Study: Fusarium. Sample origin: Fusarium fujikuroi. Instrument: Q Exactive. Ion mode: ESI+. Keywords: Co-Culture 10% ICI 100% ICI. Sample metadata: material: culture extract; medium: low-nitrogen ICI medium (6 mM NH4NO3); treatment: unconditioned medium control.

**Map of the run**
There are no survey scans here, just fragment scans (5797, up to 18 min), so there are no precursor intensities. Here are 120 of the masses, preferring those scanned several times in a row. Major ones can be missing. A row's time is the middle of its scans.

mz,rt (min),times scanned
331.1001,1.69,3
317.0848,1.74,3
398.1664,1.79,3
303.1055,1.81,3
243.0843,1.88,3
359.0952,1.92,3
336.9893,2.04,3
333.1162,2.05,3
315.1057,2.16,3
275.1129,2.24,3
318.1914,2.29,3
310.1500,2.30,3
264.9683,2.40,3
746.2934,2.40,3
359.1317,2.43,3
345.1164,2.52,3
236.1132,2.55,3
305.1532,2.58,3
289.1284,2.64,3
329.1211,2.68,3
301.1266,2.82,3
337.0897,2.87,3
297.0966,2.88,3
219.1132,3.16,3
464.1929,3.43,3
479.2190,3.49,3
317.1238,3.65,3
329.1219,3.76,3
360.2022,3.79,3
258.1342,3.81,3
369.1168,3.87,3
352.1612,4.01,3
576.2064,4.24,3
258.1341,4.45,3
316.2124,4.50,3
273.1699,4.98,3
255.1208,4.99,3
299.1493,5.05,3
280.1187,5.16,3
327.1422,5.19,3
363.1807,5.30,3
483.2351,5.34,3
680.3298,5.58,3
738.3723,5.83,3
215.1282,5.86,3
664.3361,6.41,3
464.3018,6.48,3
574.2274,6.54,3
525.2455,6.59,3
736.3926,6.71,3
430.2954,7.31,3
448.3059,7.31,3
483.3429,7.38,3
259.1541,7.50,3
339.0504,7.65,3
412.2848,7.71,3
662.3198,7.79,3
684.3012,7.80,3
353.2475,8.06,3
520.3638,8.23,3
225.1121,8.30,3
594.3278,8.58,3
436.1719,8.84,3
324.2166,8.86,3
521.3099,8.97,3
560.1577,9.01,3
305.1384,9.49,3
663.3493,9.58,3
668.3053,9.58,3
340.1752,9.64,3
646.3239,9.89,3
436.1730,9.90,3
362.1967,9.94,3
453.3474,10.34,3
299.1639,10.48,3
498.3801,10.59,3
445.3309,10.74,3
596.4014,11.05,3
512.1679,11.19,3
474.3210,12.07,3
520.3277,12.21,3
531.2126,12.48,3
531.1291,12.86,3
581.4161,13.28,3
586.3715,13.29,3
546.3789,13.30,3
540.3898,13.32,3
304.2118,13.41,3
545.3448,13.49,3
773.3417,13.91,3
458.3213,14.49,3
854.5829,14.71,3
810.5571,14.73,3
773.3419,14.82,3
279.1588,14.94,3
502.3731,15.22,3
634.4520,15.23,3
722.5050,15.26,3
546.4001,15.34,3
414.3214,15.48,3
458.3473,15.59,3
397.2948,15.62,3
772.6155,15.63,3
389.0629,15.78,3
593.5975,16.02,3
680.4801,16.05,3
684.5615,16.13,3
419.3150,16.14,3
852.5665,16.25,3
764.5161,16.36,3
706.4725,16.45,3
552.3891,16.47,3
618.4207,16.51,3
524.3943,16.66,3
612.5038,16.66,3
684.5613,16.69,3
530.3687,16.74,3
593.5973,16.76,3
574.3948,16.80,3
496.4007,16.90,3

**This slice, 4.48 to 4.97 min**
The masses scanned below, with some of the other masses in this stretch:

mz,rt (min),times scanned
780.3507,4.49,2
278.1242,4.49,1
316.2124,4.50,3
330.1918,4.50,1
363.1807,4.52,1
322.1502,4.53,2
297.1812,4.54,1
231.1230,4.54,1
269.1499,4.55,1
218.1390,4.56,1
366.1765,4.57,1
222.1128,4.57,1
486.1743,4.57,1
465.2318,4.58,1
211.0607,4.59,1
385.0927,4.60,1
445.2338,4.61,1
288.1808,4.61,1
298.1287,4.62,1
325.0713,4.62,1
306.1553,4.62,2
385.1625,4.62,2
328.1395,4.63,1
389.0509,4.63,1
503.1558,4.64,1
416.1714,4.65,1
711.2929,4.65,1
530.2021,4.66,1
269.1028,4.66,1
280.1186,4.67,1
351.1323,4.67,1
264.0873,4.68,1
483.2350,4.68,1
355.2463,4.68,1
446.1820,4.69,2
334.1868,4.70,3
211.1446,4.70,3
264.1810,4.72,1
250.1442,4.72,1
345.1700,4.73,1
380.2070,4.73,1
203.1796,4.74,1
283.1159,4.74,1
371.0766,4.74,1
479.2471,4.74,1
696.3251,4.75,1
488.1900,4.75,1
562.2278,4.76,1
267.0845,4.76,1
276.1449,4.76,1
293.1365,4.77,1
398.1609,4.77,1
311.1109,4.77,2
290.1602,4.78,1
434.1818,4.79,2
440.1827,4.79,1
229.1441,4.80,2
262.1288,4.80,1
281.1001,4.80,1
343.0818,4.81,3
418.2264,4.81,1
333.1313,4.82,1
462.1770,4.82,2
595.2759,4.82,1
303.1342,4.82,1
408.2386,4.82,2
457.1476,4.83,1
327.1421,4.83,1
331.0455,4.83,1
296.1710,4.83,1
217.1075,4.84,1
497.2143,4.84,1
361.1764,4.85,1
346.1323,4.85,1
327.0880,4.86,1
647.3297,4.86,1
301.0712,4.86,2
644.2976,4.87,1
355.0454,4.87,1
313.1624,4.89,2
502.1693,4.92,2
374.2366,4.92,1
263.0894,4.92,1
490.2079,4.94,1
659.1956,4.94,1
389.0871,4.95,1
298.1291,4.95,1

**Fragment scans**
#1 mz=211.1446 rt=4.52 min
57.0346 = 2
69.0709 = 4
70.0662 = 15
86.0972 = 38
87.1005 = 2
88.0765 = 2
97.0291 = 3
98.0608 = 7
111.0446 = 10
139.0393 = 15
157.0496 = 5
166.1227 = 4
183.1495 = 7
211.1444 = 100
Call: Composition C11H19N2O2+; not identified further. Class: Carboxylic acids and derivatives.
Structure candidates for C11H18N2O2 [M+H]+, most likely first: Cyclo(proline-leucine), CC(C)CC1NC(=O)C2CCCN2C1=O (0.20) | other (0.80)
Peak formulas, by exact mass: 57.0346 C3H5O+ | 69.0709 C5H9+ | 70.0662 C4H8N+ | 86.0972 C5H12N+ | 88.0765 C4H10NO+ | 97.0291 C5H5O2+ | 98.0608 C5H8NO+ | 111.0446 C6H7O2+ | 166.1227 C10H16NO+ (loss of CH3NO) | 183.1495 C10H19N2O+ (loss of CO) | 211.1444 C11H19N2O2+ (precursor)

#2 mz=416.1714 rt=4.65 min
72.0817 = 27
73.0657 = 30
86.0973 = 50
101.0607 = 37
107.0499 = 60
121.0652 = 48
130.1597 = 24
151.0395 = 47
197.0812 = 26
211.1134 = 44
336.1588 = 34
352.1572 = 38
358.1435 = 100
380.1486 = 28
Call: Best ion formula, uncertain: C22H26NO7+.
Structure candidates for C22H25NO7 [M+H]+, most likely first: CCC(C)C(NC(=O)COc1ccc(C(=O)COc2ccccc2)c(O)c1)C(=O)O (0.14) | CC(C)CC(NC(=O)COc1ccc(C(=O)COc2ccccc2)c(O)c1)C(=O)O (0.03) | other (0.83)
Peak formulas, by exact mass: 72.0817 C4H10N+ | 73.0657 C4H9O+ | 86.0973 C5H12N+ | 101.0607 C5H9O2+ | 107.0499 C7H7O+ | 121.0652 C8H9O+ | 151.0395 C8H7O3+ | 197.0812 C10H13O4+ | 211.1134 C15H15O+ | 336.1588 C21H22NO3+ (loss of CH4O4) | 352.1572 C21H22NO4+ (loss of CH2O2 + H2O) | 358.1435 C20H22O6+• | 380.1486 C22H22NO5+ (loss of 2 H2O)

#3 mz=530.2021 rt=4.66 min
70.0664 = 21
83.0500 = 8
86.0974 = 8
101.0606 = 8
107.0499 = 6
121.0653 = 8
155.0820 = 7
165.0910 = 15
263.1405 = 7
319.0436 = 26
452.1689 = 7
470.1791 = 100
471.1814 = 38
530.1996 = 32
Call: By mass alone: 107.0499 C7H7O+, 101.0606 C5H9O2+, 86.0974 C5H12N+, 83.0500 C5H7O+.

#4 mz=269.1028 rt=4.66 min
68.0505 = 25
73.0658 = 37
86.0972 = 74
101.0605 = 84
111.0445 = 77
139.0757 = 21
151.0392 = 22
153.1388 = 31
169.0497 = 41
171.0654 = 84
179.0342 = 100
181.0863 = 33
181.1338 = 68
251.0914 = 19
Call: By mass alone: 101.0605 C5H9O2+, 86.0972 C5H12N+, 73.0658 C4H9O+, 68.0505 C4H6N+.

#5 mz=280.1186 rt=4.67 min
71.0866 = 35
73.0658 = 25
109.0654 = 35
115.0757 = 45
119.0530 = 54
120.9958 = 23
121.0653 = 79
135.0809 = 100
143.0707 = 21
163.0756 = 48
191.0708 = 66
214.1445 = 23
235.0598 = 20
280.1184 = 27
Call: Composition C14H18NO5+; not identified further.
Peak formulas, by exact mass: 71.0866 C5H11+ | 73.0658 C4H9O+ | 109.0654 C7H9O+ | 115.0757 C6H11O2+ | 121.0653 C8H9O+ | 135.0809 C9H11O+ | 143.0707 C7H11O3+ | 163.0756 C10H11O2+ | 191.0708 C11H11O3+ (loss of C3H7NO2) | 235.0598 C12H11O5+ (loss of C2H7N) | 280.1184 C14H18NO5+ (precursor)

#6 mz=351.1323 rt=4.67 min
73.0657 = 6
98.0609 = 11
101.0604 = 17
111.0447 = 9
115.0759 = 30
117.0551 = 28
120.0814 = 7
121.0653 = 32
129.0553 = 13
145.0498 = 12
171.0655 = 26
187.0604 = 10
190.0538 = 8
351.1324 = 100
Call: By mass alone: 129.0553 C6H9O3+, 120.0814 C8H10N+, 117.0551 C5H9O3+, 111.0447 C6H7O2+, 101.0604 C5H9O2+, 98.0609 C5H8NO+, 73.0657 C4H9O+.

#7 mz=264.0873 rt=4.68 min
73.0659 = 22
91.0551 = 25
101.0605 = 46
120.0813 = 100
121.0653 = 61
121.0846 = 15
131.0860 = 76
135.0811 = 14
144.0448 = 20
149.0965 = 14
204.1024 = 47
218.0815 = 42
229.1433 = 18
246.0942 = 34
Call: Ion C13H14NO5+, likely [M+H]+ of C13H13NO5; structure open.
Structure candidates for C13H13NO5 [M+H]+, most likely first: O=C(O)C=CC(=O)NC(Cc1ccccc1)C(=O)O (0.16) | other (0.84)
Peak formulas, by exact mass: 73.0659 C4H9O+ | 91.0551 C7H7+ | 101.0605 C5H9O2+ | 120.0813 C8H10N+ | 121.0653 C8H9O+ | 131.0860 C10H11+ | 135.0811 C9H11O+ | 144.0448 C9H6NO+ | 149.0965 C10H13O+ | 218.0815 C12H12NO3+ (loss of CH2O2)

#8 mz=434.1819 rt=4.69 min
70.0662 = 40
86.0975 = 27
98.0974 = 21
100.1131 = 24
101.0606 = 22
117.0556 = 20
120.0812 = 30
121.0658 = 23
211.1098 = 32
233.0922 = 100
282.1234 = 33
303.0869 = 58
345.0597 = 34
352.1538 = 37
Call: By mass alone: 121.0658 C8H9O+, 120.0812 C8H10N+, 117.0556 C5H9O3+, 101.0606 C5H9O2+, 100.1131 C6H14N+, 98.0974 C6H12N+, 86.0975 C5H12N+, 70.0662 C4H8N+.

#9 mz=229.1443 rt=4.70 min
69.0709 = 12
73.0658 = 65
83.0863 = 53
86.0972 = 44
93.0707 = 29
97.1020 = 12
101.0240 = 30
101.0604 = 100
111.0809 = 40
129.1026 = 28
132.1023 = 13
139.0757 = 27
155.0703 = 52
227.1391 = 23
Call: Precursor loses C5H8O4 to 97.1020, C6H10O4 to 83.0863. By mass alone: 101.0604 C5H9O2+, 101.0240 C4H5O3+, 97.1020 C7H13+, 93.0707 C7H9+, 86.0972 C5H12N+, 83.0863 C6H11+, 73.0658 C4H9O+, 69.0709 C5H9+.

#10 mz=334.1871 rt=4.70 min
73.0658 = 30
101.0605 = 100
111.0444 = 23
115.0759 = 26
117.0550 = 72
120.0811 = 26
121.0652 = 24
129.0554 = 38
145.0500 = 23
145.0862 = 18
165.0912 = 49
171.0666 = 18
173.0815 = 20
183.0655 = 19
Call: Candidate ion formulas, none certain: C15H28NO7+ 0.48. By mass alone: 129.0554 C6H9O3+, 120.0811 C8H10N+, 117.0550 C5H9O3+, 101.0605 C5H9O2+, 73.0658 C4H9O+.

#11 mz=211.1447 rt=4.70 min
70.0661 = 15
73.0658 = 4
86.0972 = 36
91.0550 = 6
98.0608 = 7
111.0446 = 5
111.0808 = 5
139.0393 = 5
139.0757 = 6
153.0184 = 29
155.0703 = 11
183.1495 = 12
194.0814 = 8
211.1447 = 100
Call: Best ion formula, uncertain: C11H19N2O2+. Class: Carboxylic acids and derivatives.
Peak formulas, by exact mass: 70.0661 C4H8N+ | 73.0658 C4H9O+ | 86.0972 C5H12N+ | 91.0550 C7H7+ | 98.0608 C5H8NO+ | 111.0446 C6H7O2+ | 111.0808 C7H11O+ | 139.0757 C8H11O2+ (loss of C3H8N2) | 183.1495 C10H19N2O+ (loss of CO) | 211.1447 C11H19N2O2+ (precursor)

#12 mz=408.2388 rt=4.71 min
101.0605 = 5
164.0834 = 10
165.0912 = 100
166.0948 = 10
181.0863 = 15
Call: Ion C22H34NO6+, likely [M+NH4]+ of C22H30O6; structure open.
Peak formulas, by exact mass: 101.0605 C5H9O2+ | 165.0912 C10H13O2+ | 181.0863 C10H13O3+

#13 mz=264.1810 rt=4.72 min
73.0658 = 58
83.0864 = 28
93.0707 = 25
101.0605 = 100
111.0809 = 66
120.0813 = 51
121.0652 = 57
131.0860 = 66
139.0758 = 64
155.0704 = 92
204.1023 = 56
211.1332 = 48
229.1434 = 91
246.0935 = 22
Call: Candidate ion formulas, none certain: C12H26NO5+ 0.50. By mass alone: 101.0605 C5H9O2+, 83.0864 C6H11+, 73.0658 C4H9O+.

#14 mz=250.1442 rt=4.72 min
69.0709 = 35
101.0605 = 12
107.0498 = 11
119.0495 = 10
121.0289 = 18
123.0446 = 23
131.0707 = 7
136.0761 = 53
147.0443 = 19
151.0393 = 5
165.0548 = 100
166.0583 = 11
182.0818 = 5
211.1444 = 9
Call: Composition C14H20NO3+; not identified further. Class: Carboxylic acids and derivatives.
Peak formulas, by exact mass: 69.0709 C5H9+ | 101.0605 C5H9O2+ | 107.0498 C7H7O+ | 119.0495 C8H7O+ | 121.0289 C7H5O2+ | 123.0446 C7H7O2+ | 131.0707 C6H11O3+ | 136.0761 C8H10NO+ | 147.0443 C9H7O2+ | 151.0393 C8H7O3+ (loss of C6H13N) | 165.0548 C9H9O3+ (loss of C5H11N) | 182.0818 C9H12NO3+ (loss of C5H8)

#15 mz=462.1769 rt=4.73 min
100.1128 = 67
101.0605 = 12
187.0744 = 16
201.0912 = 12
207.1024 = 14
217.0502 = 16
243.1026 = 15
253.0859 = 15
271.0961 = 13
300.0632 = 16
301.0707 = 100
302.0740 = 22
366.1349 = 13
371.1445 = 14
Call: By mass alone: 101.0605 C5H9O2+, 100.1128 C6H14N+.

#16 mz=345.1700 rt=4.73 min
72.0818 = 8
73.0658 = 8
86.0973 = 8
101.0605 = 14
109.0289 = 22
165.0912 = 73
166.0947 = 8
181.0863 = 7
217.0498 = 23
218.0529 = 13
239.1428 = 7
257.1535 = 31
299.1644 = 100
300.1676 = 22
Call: Ion C20H25O5+, likely [M+H]+ of C20H24O5; structure open.
Peak formulas, by exact mass: 73.0658 C4H9O+ | 101.0605 C5H9O2+ | 109.0289 C6H5O2+ | 165.0912 C10H13O2+ | 181.0863 C10H13O3+ | 217.0498 C12H9O4+ | 239.1428 C17H19O+ | 257.1535 C17H21O2+ (loss of C3H4O3) | 299.1644 C19H23O3+ (loss of CH2O2)

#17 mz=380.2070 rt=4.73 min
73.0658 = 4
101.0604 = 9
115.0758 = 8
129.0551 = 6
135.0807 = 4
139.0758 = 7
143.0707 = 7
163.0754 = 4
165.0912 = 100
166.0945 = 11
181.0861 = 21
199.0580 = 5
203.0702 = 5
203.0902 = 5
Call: Ion C20H30NO6+, likely [M+NH4]+ of C20H26O6; structure open.
Peak formulas, by exact mass: 73.0658 C4H9O+ | 101.0604 C5H9O2+ | 115.0758 C6H11O2+ | 129.0551 C6H9O3+ | 135.0807 C9H11O+ | 139.0758 C8H11O2+ | 143.0707 C7H11O3+ | 163.0754 C10H11O2+ | 165.0912 C10H13O2+ | 181.0861 C10H13O3+ | 203.0702 C12H11O3+

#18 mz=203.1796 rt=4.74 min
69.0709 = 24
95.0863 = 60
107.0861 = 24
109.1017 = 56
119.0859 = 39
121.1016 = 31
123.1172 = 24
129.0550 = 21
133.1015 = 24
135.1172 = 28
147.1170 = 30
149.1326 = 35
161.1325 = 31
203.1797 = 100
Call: Precursor ion composition C15H23+; no structure assigned.
Peak formulas, by exact mass: 69.0709 C5H9+ | 95.0863 C7H11+ | 107.0861 C8H11+ (loss of C7H12) | 109.1017 C8H13+ (loss of C7H10) | 119.0859 C9H11+ (loss of C6H12) | 121.1016 C9H13+ (loss of C6H10) | 123.1172 C9H15+ (loss of C6H8) | 133.1015 C10H13+ (loss of C5H10) | 135.1172 C10H15+ (loss of C5H8) | 147.1170 C11H15+ (loss of C4H8) | 149.1326 C11H17+ (loss of C4H6) | 161.1325 C12H17+ (loss of C3H6) | 203.1797 C15H23+ (precursor)

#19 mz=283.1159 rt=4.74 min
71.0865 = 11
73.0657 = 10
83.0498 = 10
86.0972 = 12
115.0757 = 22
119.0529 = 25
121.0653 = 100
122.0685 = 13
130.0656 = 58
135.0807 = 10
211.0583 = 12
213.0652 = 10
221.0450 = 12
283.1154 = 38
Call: By mass alone: 130.0656 C9H8N+, 86.0972 C5H12N+, 83.0498 C5H7O+, 73.0657 C4H9O+, 71.0865 C5H11+.

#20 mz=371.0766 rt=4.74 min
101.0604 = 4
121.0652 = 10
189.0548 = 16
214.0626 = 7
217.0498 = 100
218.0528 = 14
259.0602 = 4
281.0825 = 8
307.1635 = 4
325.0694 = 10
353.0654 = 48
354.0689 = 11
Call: No annotation.

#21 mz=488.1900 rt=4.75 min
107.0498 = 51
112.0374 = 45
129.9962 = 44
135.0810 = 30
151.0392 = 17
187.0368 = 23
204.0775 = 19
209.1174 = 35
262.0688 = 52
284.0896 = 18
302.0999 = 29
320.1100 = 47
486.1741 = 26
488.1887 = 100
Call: Best ion formula, uncertain: C23H31NNaO9+.
Peak formulas, by exact mass: 107.0498 C7H7O+ | 112.0374 C3H7NNaO2+ | 135.0810 C9H11O+ | 151.0392 C8H7O3+ | 187.0368 C9H8NaO3+ | 204.0775 C10H13NaO3+• | 209.1174 C12H17O3+ | 262.0688 C11H13NNaO5+ | 284.0896 C14H15NNaO4+ | 302.0999 C14H17NNaO5+ | 320.1100 C14H19NNaO6+ | 488.1887 C23H31NNaO9+ (precursor)

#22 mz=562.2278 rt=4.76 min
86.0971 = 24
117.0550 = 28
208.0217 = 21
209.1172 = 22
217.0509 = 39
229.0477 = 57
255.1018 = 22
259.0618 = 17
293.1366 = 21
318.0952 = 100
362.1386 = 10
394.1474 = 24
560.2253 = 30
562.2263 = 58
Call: By mass alone: 117.0550 C5H9O3+, 86.0971 C5H12N+.

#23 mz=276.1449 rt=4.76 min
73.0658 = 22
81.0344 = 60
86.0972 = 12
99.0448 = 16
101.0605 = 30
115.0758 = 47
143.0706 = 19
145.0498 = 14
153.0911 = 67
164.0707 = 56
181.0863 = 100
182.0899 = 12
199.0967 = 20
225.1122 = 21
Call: Candidate ion formulas, none certain: C12H22NO6+ 0.68. If C12H22NO6+: assigned ions: 199.0967 C10H15O4+, 181.0863 C10H13O3+, 164.0707 C9H10NO2+, 153.0911 C9H13O2+, 145.0498 C6H9O4+, 143.0706 C7H11O3+, 115.0758 C6H11O2+, 101.0605 C5H9O2+, 99.0448 C5H7O2+, 86.0972 C5H12N+, 81.0344 C5H5O+, 73.0658 C4H9O+. Precursor loses C8H13NO5 to 73.0658.

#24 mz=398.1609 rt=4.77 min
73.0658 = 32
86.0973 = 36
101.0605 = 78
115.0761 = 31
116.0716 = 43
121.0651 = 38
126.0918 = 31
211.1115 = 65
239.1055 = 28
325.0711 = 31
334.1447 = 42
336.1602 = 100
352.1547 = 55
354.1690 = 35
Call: Best ion formula, uncertain: C22H24NO6+. This scan alone may not settle the call.
Peak formulas, by exact mass: 73.0658 C4H9O+ | 86.0973 C5H12N+ | 101.0605 C5H9O2+ | 115.0761 C6H11O2+ | 116.0716 C5H10NO2+ | 121.0651 C8H9O+ | 126.0918 C7H12NO+ | 211.1115 C15H15O+ | 325.0711 C18H13O6+ (loss of C4H11N) | 334.1447 C21H20NO3+ (loss of CH2O2 + H2O) | 336.1602 C21H22NO3+ (loss of CH2O3) | 352.1547 C21H22NO4+ (loss of CH2O2) | 354.1690 C21H24NO4+ (loss of CO2)

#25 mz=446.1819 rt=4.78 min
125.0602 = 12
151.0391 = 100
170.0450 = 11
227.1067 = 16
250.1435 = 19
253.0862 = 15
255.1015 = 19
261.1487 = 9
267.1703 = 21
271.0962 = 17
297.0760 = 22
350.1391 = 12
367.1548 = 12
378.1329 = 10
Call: Candidate ion formulas, none certain: C23H28NO8+ 0.62. If C23H28NO8+: assigned product ions: 367.1548 C22H23O5+, 350.1391 C21H20NO4+, 297.0760 C17H13O5+, 271.0962 C16H15O4+, 261.1487 C16H21O3+, 255.1015 C16H15O3+, 253.0862 C16H13O3+, 250.1435 C14H20NO3+, 227.1067 C15H15O2+, 170.0450 C7H8NO4+, 151.0391 C8H7O3+, 125.0602 C7H9O2+.

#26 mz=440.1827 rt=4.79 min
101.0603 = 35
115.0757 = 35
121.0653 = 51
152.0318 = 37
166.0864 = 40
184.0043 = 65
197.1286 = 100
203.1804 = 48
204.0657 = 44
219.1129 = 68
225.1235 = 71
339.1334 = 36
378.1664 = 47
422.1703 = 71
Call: Candidate ion formulas, none certain: C23H26N3O6+ 0.37. By mass alone: 101.0603 C5H9O2+.

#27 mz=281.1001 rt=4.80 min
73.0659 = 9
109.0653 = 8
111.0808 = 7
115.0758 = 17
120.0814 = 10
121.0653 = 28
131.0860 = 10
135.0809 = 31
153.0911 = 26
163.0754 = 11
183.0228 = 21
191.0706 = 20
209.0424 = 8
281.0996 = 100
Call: By mass alone: 131.0860 C10H11+, 120.0814 C8H10N+, 73.0659 C4H9O+.

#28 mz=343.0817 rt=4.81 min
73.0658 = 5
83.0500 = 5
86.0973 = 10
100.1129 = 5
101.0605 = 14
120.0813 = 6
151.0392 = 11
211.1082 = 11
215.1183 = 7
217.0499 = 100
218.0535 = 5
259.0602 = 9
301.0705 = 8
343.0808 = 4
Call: By mass alone: 120.0813 C8H10N+, 101.0605 C5H9O2+, 86.0973 C5H12N+, 73.0658 C4H9O+.

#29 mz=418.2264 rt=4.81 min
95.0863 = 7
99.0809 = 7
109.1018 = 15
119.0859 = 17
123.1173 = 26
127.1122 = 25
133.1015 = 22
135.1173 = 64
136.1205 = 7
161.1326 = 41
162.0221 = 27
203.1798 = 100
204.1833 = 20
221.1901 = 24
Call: By mass alone: 161.1326 C12H17+, 135.1173 C10H15+, 133.1015 C10H13+, 123.1173 C9H15+, 119.0859 C9H11+, 109.1018 C8H13+, 99.0809 C6H11O+, 95.0863 C7H11+.

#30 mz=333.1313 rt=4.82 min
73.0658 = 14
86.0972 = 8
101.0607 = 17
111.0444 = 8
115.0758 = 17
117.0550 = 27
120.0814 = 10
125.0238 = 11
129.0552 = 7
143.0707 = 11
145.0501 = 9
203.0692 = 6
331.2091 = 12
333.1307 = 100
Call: By mass alone: 120.0814 C8H10N+, 117.0550 C5H9O3+, 101.0607 C5H9O2+, 86.0972 C5H12N+, 73.0658 C4H9O+.

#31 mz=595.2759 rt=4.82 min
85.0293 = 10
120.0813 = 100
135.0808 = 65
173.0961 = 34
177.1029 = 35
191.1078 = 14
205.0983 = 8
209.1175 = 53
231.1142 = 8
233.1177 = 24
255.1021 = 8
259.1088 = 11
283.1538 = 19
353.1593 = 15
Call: By mass alone: 120.0813 C8H10N+, 85.0293 C4H5O2+.

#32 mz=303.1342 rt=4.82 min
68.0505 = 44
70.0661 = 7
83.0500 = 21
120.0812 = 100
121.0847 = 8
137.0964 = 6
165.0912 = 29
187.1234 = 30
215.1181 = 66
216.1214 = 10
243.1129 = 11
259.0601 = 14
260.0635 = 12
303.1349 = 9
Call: Ion C16H19N2O4+, likely [M+H]+ of C16H18N2O4; structure open. Class: Carboxylic acids and derivatives.
Peak formulas, by exact mass: 68.0505 C4H6N+ | 70.0661 C4H8N+ | 83.0500 C5H7O+ | 120.0812 C8H10N+ | 137.0964 C9H13O+ | 165.0912 C10H13O2+ | 187.1234 C12H15N2+ | 215.1181 C13H15N2O+ (loss of C3H4O3) | 243.1129 C14H15N2O2+ (loss of C2H4O2) | 303.1349 C16H19N2O4+ (precursor)

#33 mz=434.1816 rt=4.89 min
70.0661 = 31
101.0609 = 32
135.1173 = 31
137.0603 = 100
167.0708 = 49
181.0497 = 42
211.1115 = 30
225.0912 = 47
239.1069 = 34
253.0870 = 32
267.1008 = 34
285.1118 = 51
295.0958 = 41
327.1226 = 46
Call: By mass alone: 135.1173 C10H15+, 101.0609 C5H9O2+, 70.0661 C4H8N+.

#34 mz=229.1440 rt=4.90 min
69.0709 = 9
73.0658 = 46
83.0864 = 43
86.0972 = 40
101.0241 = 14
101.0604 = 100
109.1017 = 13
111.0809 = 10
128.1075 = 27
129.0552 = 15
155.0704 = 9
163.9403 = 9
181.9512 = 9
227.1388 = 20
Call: Precursor loses C6H10O4 to 83.0864. By mass alone: 109.1017 C8H13+, 101.0604 C5H9O2+, 101.0241 C4H5O3+, 86.0972 C5H12N+, 83.0864 C6H11+, 73.0658 C4H9O+, 69.0709 C5H9+.

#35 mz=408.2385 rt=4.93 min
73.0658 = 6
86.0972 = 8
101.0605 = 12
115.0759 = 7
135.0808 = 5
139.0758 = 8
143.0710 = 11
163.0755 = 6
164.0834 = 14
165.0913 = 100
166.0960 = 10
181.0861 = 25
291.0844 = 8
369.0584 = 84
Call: Ion C22H34NO6+, likely [M+NH4]+ of C22H30O6; structure open.
Peak formulas, by exact mass: 73.0658 C4H9O+ | 101.0605 C5H9O2+ | 115.0759 C6H11O2+ | 135.0808 C9H11O+ | 139.0758 C8H11O2+ | 143.0710 C7H11O3+ | 163.0755 C10H11O2+ | 164.0834 C10H12O2+• | 165.0913 C10H13O2+ | 181.0861 C10H13O3+

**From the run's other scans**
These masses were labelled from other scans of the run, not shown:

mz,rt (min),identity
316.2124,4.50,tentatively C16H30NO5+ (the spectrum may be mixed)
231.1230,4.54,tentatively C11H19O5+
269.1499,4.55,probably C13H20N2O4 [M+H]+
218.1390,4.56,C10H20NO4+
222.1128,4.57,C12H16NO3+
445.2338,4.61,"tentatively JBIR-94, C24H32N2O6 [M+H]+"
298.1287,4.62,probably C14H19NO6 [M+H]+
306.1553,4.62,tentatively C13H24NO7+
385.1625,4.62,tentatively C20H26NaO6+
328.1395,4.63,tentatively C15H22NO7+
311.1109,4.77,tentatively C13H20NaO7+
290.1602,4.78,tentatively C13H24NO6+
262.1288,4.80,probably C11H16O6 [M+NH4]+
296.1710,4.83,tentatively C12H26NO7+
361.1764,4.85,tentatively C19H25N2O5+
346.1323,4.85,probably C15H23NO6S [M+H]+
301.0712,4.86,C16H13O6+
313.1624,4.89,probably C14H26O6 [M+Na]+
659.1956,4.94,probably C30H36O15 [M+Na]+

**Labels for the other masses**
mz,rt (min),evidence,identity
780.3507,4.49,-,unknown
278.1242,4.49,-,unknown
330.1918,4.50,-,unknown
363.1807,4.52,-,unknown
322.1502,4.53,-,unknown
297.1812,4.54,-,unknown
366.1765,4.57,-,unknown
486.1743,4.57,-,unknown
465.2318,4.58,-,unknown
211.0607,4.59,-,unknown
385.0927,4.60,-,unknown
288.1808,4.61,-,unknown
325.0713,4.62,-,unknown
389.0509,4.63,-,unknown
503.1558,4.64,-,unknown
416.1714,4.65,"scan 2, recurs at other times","tentatively C22H26NO7+ (perhaps background, or a peak's tail)"
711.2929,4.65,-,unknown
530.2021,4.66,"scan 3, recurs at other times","unknown (perhaps background, or a peak's tail)"
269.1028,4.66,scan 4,unknown
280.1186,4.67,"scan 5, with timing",probably [M+H-H2O]+ of the molecule that gives 298.1287 (C14H19NO6)
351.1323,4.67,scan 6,unknown
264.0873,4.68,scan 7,probably C13H13NO5 [M+H]+
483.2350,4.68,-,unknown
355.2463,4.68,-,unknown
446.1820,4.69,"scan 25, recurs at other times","unknown (perhaps background, or a peak's tail)"
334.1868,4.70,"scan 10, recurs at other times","unknown (perhaps background, or a peak's tail)"
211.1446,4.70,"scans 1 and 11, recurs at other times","C11H19N2O2+ (perhaps background, or a peak's tail)"
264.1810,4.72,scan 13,unknown
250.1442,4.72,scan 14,C14H20NO3+
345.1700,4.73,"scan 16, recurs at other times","probably C20H24O5 [M+H]+ (perhaps background, or a peak's tail)"
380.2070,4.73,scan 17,probably C20H26O6 [M+NH4]+
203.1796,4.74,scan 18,C15H23+
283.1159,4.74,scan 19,unknown
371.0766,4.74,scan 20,unknown
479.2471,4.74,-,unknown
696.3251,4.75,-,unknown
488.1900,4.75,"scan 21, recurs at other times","tentatively C23H31NNaO9+ (perhaps background, or a peak's tail)"
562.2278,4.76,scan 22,unknown
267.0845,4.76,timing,probably [M+Na]+ of the molecule that gives 262.1288 (C11H16O6)
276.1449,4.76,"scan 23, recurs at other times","unknown (perhaps background, or a peak's tail)"
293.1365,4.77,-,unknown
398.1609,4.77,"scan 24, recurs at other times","tentatively C22H24NO6+ (perhaps background, or a peak's tail)"
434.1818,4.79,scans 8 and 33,unknown
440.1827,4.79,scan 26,unknown
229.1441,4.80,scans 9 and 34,unknown
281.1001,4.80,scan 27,unknown
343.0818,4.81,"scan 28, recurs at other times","unknown (perhaps background, or a peak's tail)"
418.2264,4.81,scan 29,unknown
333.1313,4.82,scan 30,unknown
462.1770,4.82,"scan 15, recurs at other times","unknown (perhaps background, or a peak's tail)"
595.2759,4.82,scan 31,unknown
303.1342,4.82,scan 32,probably C16H18N2O4 [M+H]+
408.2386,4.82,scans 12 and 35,probably C22H30O6 [M+NH4]+
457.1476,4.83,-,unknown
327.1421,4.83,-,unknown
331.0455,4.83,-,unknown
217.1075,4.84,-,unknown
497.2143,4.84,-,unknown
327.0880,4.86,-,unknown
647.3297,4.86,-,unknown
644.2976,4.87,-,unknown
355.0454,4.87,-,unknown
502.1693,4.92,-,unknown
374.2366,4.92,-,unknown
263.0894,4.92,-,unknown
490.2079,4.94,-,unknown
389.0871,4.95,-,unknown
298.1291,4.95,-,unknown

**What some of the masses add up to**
- At 4.62 min, 2 masses probably come from one molecule, C14H19NO6: 298.1287 [M+H]+ and 280.1186 [M+H-H2O]+.
- At 4.80 min, 2 masses probably come from one molecule, C11H16O6: 262.1288 [M+NH4]+ and 267.0845 [M+Na]+.